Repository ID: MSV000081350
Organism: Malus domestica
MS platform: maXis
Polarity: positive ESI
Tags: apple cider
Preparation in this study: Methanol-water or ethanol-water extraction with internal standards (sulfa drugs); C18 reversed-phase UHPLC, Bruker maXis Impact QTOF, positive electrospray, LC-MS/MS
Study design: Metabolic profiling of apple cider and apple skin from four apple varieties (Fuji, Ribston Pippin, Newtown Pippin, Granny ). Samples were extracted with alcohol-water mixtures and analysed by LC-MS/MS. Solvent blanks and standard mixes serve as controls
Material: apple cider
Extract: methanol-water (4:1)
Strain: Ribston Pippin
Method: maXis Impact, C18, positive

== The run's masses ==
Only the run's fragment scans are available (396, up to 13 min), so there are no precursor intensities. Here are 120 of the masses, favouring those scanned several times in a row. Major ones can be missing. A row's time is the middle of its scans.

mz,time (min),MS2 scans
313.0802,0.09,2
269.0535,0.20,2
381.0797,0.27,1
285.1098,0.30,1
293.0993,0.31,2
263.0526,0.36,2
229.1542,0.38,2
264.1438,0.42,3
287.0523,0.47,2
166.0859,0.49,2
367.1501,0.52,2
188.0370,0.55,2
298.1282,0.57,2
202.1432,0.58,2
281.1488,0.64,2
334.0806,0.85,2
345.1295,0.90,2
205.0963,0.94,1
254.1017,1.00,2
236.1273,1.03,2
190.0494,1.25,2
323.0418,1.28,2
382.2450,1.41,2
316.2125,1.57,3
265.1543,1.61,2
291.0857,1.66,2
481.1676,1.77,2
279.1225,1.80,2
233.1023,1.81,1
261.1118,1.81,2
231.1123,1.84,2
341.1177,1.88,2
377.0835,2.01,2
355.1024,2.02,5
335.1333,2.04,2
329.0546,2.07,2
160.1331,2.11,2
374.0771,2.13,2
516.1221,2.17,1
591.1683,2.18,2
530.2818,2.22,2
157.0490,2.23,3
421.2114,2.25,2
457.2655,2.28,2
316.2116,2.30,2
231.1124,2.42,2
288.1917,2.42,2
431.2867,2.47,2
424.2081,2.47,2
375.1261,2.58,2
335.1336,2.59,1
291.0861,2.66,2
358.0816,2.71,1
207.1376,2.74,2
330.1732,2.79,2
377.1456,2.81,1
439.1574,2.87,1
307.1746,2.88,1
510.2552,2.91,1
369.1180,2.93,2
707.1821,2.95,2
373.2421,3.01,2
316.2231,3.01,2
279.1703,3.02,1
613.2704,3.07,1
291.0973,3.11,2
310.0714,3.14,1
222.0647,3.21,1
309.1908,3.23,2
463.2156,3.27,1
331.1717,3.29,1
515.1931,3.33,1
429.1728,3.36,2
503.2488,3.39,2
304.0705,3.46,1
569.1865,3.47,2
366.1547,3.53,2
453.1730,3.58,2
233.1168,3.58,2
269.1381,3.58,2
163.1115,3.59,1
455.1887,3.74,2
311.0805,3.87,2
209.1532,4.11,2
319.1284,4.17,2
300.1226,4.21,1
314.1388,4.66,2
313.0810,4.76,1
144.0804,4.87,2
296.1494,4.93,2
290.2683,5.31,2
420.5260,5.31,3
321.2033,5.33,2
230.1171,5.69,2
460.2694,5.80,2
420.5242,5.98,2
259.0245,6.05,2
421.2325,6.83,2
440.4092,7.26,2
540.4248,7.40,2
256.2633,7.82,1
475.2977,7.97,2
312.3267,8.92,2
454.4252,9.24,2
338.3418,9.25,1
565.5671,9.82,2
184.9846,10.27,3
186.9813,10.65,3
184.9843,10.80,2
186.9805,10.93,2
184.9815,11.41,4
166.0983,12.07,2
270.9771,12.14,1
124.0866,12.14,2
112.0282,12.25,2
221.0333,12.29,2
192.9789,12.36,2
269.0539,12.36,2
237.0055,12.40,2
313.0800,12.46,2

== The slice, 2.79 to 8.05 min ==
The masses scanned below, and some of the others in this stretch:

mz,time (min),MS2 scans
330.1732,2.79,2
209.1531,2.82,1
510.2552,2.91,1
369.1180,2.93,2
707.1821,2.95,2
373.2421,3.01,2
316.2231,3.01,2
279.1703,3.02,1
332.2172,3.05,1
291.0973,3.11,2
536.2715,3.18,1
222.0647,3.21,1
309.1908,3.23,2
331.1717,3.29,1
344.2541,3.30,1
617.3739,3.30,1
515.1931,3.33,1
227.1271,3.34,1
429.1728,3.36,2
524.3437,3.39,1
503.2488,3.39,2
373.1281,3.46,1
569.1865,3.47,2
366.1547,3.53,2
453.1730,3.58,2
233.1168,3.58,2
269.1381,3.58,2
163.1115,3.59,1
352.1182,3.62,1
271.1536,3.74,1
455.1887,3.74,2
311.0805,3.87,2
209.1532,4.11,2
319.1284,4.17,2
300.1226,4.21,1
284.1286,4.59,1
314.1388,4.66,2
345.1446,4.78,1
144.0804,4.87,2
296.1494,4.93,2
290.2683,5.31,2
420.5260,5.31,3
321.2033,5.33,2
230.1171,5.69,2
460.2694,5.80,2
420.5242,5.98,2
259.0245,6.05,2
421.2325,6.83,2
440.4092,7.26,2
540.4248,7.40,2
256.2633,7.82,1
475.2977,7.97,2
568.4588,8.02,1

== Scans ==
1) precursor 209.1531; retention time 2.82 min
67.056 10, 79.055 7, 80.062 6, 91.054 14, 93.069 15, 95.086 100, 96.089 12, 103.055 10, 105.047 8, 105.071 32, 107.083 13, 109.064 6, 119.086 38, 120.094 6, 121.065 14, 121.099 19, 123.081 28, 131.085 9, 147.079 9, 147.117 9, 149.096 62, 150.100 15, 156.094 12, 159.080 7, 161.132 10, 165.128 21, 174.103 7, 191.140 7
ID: Composition C13H21O2+; not identified further.
Peak formulas, by exact mass:
79.055 C6H7+
91.054 C7H7+
93.069 C7H9+
95.086 C7H11+
103.055 C8H7+
105.071 C8H9+
109.064 C7H9O+
119.086 C9H11+
121.065 C8H9O+
123.081 C8H11O+
131.085 C10H11+
147.117 C11H15+
149.096 C10H13O+
161.132 C12H17+

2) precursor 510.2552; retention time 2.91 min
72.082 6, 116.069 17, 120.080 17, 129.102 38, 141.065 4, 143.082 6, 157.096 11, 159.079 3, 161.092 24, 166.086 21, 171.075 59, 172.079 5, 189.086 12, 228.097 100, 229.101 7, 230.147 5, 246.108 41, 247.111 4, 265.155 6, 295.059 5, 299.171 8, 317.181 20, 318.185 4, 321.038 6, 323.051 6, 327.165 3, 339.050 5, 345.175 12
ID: C23H36N5O8+; most likely C23H35N5O8 as [M+H]+. No structure assigned. Likely class: Polypeptides.
Candidates for C23H35N5O8 [M+H]+, with the chance of each:
CC(C)C(NC(=O)CNC(=O)C(NC(=O)C(N)CO)C(C)O)C(=O)NC(Cc1ccccc1)C(=O)O (in silico): 0.15
not listed: 0.85
Peak formulas, by exact mass:
120.080 C8H10N+
129.102 C6H13N2O+
143.082 C6H11N2O2+
157.096 C7H13N2O2+
161.092 C6H13N2O3+
166.086 C9H12NO2+
171.075 C7H11N2O3+
228.097 C9H14N3O4+
246.108 C9H16N3O5+
265.155 C14H21N2O3+
299.171 C13H23N4O4+
317.181 C13H25N4O5+
323.051 C13H11N2O8+
345.175 C14H25N4O6+

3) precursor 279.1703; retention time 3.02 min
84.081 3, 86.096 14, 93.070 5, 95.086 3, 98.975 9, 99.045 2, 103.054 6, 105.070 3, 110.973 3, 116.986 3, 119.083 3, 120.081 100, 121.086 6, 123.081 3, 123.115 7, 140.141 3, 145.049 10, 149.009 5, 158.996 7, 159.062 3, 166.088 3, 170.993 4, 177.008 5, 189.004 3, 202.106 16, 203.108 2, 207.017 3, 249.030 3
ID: C15H23N2O3+; most likely C15H22N2O3 as [M+H]+. No structure assigned.
Peak formulas, by exact mass:
86.096 C5H12N+
93.070 C7H9+
103.054 C8H7+
120.081 C8H10N+

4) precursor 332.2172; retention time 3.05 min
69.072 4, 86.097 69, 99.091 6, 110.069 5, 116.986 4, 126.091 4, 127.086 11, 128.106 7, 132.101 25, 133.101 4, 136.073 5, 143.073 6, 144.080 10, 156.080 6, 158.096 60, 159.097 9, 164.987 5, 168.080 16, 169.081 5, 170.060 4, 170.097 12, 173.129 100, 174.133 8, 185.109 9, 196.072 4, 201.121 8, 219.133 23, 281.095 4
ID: Composition C15H30N3O5+; not identified further.
Peak formulas, by exact mass:
86.097 C5H12N+
99.091 C5H11N2+
126.091 C7H12NO+
127.086 C6H11N2O+
128.106 C7H14NO+
132.101 C6H14NO2+
133.101 C10H13+
144.080 C10H10N+
156.080 C11H10N+
158.096 C11H12N+
168.080 C12H10N+
170.060 C11H8NO+
170.097 C12H12N+
173.129 C8H17N2O2+
219.133 C9H19N2O4+

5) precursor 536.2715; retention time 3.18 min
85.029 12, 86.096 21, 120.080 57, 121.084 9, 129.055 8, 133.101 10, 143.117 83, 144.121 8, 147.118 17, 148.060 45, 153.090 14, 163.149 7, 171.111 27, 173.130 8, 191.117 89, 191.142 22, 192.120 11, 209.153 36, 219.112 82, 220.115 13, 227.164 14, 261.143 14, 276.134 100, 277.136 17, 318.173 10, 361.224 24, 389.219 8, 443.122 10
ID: C25H38N5O8+; most likely C25H37N5O8 as [M+H]+. No structure assigned.
Candidates for C25H37N5O8 [M+H]+, with the chance of each:
CC(C)CC(NC(=O)CNC(=O)C(Cc1ccccc1)NC(=O)C(C)N)C(=O)NC(CCC(=O)O)C(=O)O (in silico): 0.06
CCC(C)C(NC(=O)CNC(=O)C(Cc1ccccc1)NC(=O)C(C)N)C(=O)NC(CCC(=O)O)C(=O)O (in silico): 0.05
not listed: 0.89
Peak formulas, by exact mass:
85.029 C4H5O2+
86.096 C5H12N+
120.080 C8H10N+
129.055 C6H9O3+
133.101 C10H13+
143.117 C7H15N2O+
148.060 C5H10NO4+
153.090 C9H13O2+
163.149 C12H19+
191.117 C11H15N2O+
191.142 C13H19O+
209.153 C13H21O2+
219.112 C12H15N2O2+
227.164 C13H23O3+
276.134 C14H18N3O3+
361.224 C19H29N4O3+
389.219 C20H29N4O4+

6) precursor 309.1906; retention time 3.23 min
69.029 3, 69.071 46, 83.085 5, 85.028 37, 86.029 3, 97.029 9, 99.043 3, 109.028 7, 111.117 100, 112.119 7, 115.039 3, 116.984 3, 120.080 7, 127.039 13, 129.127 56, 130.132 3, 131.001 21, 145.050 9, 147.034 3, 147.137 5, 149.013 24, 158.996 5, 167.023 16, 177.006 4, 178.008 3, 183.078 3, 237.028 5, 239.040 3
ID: C14H29O7+; most likely C14H28O7 as [M+H]+. No structure assigned.
Peak formulas, by exact mass:
83.085 C6H11+
85.028 C4H5O2+
97.029 C5H5O2+
109.028 C6H5O2+
111.117 C8H15+
127.039 C6H7O3+
129.127 C8H17O+
145.050 C6H9O4+
147.137 C8H19O2+

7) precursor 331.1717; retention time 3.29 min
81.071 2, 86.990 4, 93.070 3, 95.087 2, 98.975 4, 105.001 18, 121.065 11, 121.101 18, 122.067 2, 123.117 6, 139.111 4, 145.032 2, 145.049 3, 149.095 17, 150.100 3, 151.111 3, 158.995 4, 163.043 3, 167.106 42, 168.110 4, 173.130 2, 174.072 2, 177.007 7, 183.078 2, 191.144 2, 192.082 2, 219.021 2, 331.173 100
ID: Appears at about the same time as scan 6, and together they fit one molecule, C14H28O7, as [M+H]+ there and [M+Na]+ here. That would make the ion C14H28NaO7+.
Peak formulas, by exact mass:
81.071 C6H9+
93.070 C7H9+
121.065 C8H9O+
121.101 C9H13+
123.117 C9H15+
139.111 C9H15O+
145.049 C6H9O4+
149.095 C10H13O+
151.111 C10H15O+
167.106 C10H15O2+
331.173 C14H28NaO7+ (precursor)

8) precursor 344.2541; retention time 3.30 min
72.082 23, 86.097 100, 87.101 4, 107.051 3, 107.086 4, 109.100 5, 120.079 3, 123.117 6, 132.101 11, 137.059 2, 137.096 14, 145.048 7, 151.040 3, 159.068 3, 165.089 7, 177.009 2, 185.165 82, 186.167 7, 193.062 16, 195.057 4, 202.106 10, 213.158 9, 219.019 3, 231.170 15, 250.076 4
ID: C17H34N3O4+; most likely C17H33N3O4 as [M+H]+. No structure assigned.
Peak formulas, by exact mass:
86.097 C5H12N+
123.117 C9H15+
132.101 C6H14NO2+
137.096 C9H13O+
145.048 C6H9O4+
185.165 C10H21N2O+
231.170 C11H23N2O3+

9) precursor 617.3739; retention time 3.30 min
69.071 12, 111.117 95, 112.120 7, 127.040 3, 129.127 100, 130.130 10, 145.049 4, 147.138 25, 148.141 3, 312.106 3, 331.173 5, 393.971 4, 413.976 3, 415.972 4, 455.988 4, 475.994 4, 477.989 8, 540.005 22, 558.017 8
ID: Comes out with scan 6, and the two masses fit one molecule, C14H28O7, as [M+H]+ there and [2M+H]+ here. So this ion is probably C28H57O14+.
Candidates for C14H28O7 [2M+H]+, with the chance of each:
CC(O)CCCC(C)(C)OC1OC(CO)C(O)C(O)C1O (in silico): 0.12
CC(O)CCCCC(C)OC1OC(CO)C(O)C(O)C1O (in silico): 0.03
CC(CCCC(C)(C)O)OC1OC(CO)C(O)C(O)C1O (in silico): 0.03
not listed: 0.82
Peak formulas, by exact mass:
111.117 C8H15+
129.127 C8H17O+
147.138 C8H19O2+

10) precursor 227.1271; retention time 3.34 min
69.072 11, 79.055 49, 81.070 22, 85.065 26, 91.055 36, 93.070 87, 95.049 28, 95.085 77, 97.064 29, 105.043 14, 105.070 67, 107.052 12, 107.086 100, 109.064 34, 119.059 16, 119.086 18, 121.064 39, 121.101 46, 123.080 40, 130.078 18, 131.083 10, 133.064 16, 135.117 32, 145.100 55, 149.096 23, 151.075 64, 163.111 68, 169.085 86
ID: Composition C12H19O4+; not identified further.
Peak formulas, by exact mass:
81.070 C6H9+
85.065 C5H9O+
91.055 C7H7+
93.070 C7H9+
95.049 C6H7O+
95.085 C7H11+
97.064 C6H9O+
105.070 C8H9+
107.086 C8H11+
109.064 C7H9O+
119.086 C9H11+
121.101 C9H13+
123.080 C8H11O+
130.078 C10H10+•
133.064 C9H9O+
135.117 C10H15+
145.100 C11H13+
149.096 C10H13O+
151.075 C9H11O2+
163.111 C11H15O+
169.085 C9H13O3+

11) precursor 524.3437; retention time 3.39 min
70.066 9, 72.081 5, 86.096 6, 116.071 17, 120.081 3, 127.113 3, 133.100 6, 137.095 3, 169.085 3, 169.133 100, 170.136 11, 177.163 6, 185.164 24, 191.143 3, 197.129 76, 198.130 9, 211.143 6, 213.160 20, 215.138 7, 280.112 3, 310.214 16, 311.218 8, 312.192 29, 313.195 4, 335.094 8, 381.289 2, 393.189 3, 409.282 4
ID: C26H46N5O6+; most likely C26H45N5O6 as [M+H]+. No structure assigned.
Candidates for C26H45N5O6 [M+H]+, with the chance of each:
CC(C)CC(NC(=O)C(N)C(C)C)C(=O)N1CCCC1C(=O)NC(C(=O)N1CCCC1C(=O)O)C(C)C: 0.45
CCC(C)C(NC(=O)C(N)C(C)C)C(=O)N1CCCC1C(=O)NC(C(=O)N1CCCC1C(=O)O)C(C)C (in silico): 0.05
not listed: 0.50
Peak formulas, by exact mass:
72.081 C4H10N+
86.096 C5H12N+
116.071 C5H10NO2+
169.133 C9H17N2O+
177.163 C13H21+
185.164 C10H21N2O+
197.129 C10H17N2O2+
211.143 C11H19N2O2+
213.160 C11H21N2O2+
215.138 C10H19N2O3+
310.214 C18H30O4+•
311.218 C13H31N2O6+
312.192 C15H26N3O4+

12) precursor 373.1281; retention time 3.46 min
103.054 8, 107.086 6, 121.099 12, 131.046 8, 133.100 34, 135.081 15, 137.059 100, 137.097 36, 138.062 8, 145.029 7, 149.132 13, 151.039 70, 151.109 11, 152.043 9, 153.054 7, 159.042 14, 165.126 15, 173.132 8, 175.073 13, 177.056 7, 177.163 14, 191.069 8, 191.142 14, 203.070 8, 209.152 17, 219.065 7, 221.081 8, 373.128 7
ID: C20H21O7+; most likely C20H20O7 as [M+H]+. No structure assigned.
Candidates for C20H20O7 [M+H]+, with the chance of each:
COc1cc(C2OC(=O)C3C(c4ccc(O)c(OC)c4)OCC23)ccc1O: 0.10
COc1cc(C2OC(c3ccc(O)c(OC)c3)C3C(=O)OCC23)ccc1O: 0.06
COc1cc(CC2C(=O)OCC2C(=O)c2ccc(O)c(OC)c2)ccc1O: 0.06
not listed: 0.78
Peak formulas, by exact mass:
103.054 C8H7+
107.086 C8H11+
133.100 C10H13+
135.081 C9H11O+
137.059 C8H9O2+
137.097 C9H13O+
151.039 C8H7O3+
153.054 C8H9O3+
173.132 C13H17+
191.069 C11H11O3+
203.070 C12H11O3+
219.065 C12H11O4+
221.081 C12H13O4+
373.128 C20H21O7+ (precursor)

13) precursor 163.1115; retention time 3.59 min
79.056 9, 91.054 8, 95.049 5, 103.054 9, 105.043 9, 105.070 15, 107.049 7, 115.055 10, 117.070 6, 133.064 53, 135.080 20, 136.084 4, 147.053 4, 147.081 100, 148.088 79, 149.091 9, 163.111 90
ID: Composition C11H15O+; not identified further.
Peak formulas, by exact mass:
91.054 C7H7+
95.049 C6H7O+
103.054 C8H7+
105.070 C8H9+
107.049 C7H7O+
115.055 C9H7+
117.070 C9H9+
133.064 C9H9O+
135.080 C9H11O+
147.081 C10H11O+
148.088 C10H12O+•
163.111 C11H15O+ (precursor)

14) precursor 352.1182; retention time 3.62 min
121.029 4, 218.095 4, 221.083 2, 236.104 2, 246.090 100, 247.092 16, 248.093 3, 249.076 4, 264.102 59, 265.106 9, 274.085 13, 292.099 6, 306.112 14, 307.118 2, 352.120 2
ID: C20H18NO5+; most likely C20H17NO5 as [M+H]+. No structure assigned.
Peak formulas, by exact mass:
246.090 C17H12NO+
264.102 C17H14NO2+
274.085 C18H12NO2+
306.112 C19H16NO3+
352.120 C20H18NO5+ (precursor)

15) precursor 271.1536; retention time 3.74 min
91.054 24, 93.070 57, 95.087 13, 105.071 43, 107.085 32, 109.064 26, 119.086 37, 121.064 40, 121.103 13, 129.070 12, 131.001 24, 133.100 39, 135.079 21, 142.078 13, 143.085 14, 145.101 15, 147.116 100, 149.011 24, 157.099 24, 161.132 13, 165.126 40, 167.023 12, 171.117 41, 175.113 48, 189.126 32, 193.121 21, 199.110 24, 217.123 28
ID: Neutral losses: 3 H2O to 217.123. Fragments with one fitting formula: 171.117 C13H15+, 161.132 C12H17+, 147.116 C11H15+, 119.086 C9H11+, 107.085 C8H11+, 93.070 C7H9+, 91.054 C7H7+.

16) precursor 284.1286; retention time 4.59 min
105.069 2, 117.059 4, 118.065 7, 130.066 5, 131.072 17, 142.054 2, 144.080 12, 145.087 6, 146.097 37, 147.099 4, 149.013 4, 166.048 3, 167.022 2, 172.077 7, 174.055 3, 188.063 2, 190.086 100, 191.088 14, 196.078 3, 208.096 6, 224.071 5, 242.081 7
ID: Fragments with one fitting formula: 144.080 C10H10N+, 118.065 C8H8N+.

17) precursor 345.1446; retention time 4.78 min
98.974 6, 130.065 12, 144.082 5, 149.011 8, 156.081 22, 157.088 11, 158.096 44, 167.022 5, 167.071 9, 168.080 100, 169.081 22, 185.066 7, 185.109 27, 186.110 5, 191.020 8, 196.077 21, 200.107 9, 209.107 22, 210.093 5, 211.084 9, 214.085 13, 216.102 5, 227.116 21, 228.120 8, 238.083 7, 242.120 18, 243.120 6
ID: Fragments with one fitting formula: 158.096 C11H12N+, 156.081 C11H10N+, 130.065 C9H8N+.

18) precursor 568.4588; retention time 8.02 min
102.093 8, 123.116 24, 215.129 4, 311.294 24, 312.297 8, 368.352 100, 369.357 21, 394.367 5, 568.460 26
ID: C33H62NO6+; most likely C33H61NO6 as [M+H]+. No structure assigned.
Candidates for C33H61NO6 [M+H]+, with the chance of each:
CCCCCCCCCCCCCCCCCC(=O)OCCN1C(C)(C)CC(OC(=O)CCC(=O)O)CC1(C)C (in silico): 0.21
not listed: 0.79
Peak formulas, by exact mass:
311.294 C20H39O2+
368.352 C23H46NO2+
394.367 C25H48NO2+
568.460 C33H62NO6+ (precursor)

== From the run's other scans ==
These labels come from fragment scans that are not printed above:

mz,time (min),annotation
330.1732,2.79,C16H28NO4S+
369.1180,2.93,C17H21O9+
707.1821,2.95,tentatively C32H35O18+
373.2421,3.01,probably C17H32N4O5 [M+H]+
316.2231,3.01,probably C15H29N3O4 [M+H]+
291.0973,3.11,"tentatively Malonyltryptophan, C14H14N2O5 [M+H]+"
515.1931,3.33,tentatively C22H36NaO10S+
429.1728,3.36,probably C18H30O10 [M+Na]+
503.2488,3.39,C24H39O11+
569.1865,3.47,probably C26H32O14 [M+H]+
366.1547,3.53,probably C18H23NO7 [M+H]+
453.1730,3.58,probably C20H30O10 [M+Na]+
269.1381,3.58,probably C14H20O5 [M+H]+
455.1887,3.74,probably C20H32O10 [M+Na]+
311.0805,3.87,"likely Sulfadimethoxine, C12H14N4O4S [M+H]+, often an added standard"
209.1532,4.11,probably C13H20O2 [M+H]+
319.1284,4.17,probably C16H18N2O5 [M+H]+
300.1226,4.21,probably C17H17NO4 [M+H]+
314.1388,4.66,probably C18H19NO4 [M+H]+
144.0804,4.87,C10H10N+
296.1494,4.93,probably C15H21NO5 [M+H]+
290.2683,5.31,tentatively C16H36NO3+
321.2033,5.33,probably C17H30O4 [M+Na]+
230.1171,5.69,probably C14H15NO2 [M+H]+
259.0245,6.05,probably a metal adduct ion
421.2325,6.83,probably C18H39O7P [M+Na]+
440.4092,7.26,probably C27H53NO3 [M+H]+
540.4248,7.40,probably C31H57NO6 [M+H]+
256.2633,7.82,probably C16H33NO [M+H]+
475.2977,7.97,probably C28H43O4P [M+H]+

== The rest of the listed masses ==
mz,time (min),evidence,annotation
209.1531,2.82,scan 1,C13H21O2+
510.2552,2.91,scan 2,probably C23H35N5O8 [M+H]+
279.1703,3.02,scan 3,probably C15H22N2O3 [M+H]+
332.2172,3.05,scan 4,C15H30N3O5+
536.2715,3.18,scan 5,probably C25H37N5O8 [M+H]+
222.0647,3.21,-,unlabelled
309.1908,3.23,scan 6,probably C14H28O7 [M+H]+
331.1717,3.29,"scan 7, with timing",probably [M+Na]+ of the molecule that gives 309.1908 (C14H28O7)
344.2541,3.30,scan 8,probably C17H33N3O4 [M+H]+
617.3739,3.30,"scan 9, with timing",probably [2M+H]+ of the molecule that gives 309.1908 (C14H28O7)
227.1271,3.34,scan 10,C12H19O4+
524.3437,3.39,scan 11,probably C26H45N5O6 [M+H]+
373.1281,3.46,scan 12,probably C20H20O7 [M+H]+
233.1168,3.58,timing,probably [M+H-2H2O]+ of the molecule that gives 269.1381 (C14H20O5)
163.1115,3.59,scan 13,C11H15O+
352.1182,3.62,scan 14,probably C20H17NO5 [M+H]+
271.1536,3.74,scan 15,unlabelled
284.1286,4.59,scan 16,unlabelled
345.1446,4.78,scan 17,unlabelled
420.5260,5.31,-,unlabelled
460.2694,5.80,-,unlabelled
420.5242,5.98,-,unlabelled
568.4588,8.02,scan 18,probably C33H61NO6 [M+H]+

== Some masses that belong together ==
- At 3.23 min, 3 masses probably come from one molecule, C14H28O7: 309.1908 [M+H]+, 331.1717 [M+Na]+ and 617.3739 [2M+H]+.
- At 3.58 min, 2 masses probably come from one molecule, C14H20O5: 269.1381 [M+H]+ and 233.1168 [M+H-2H2O]+.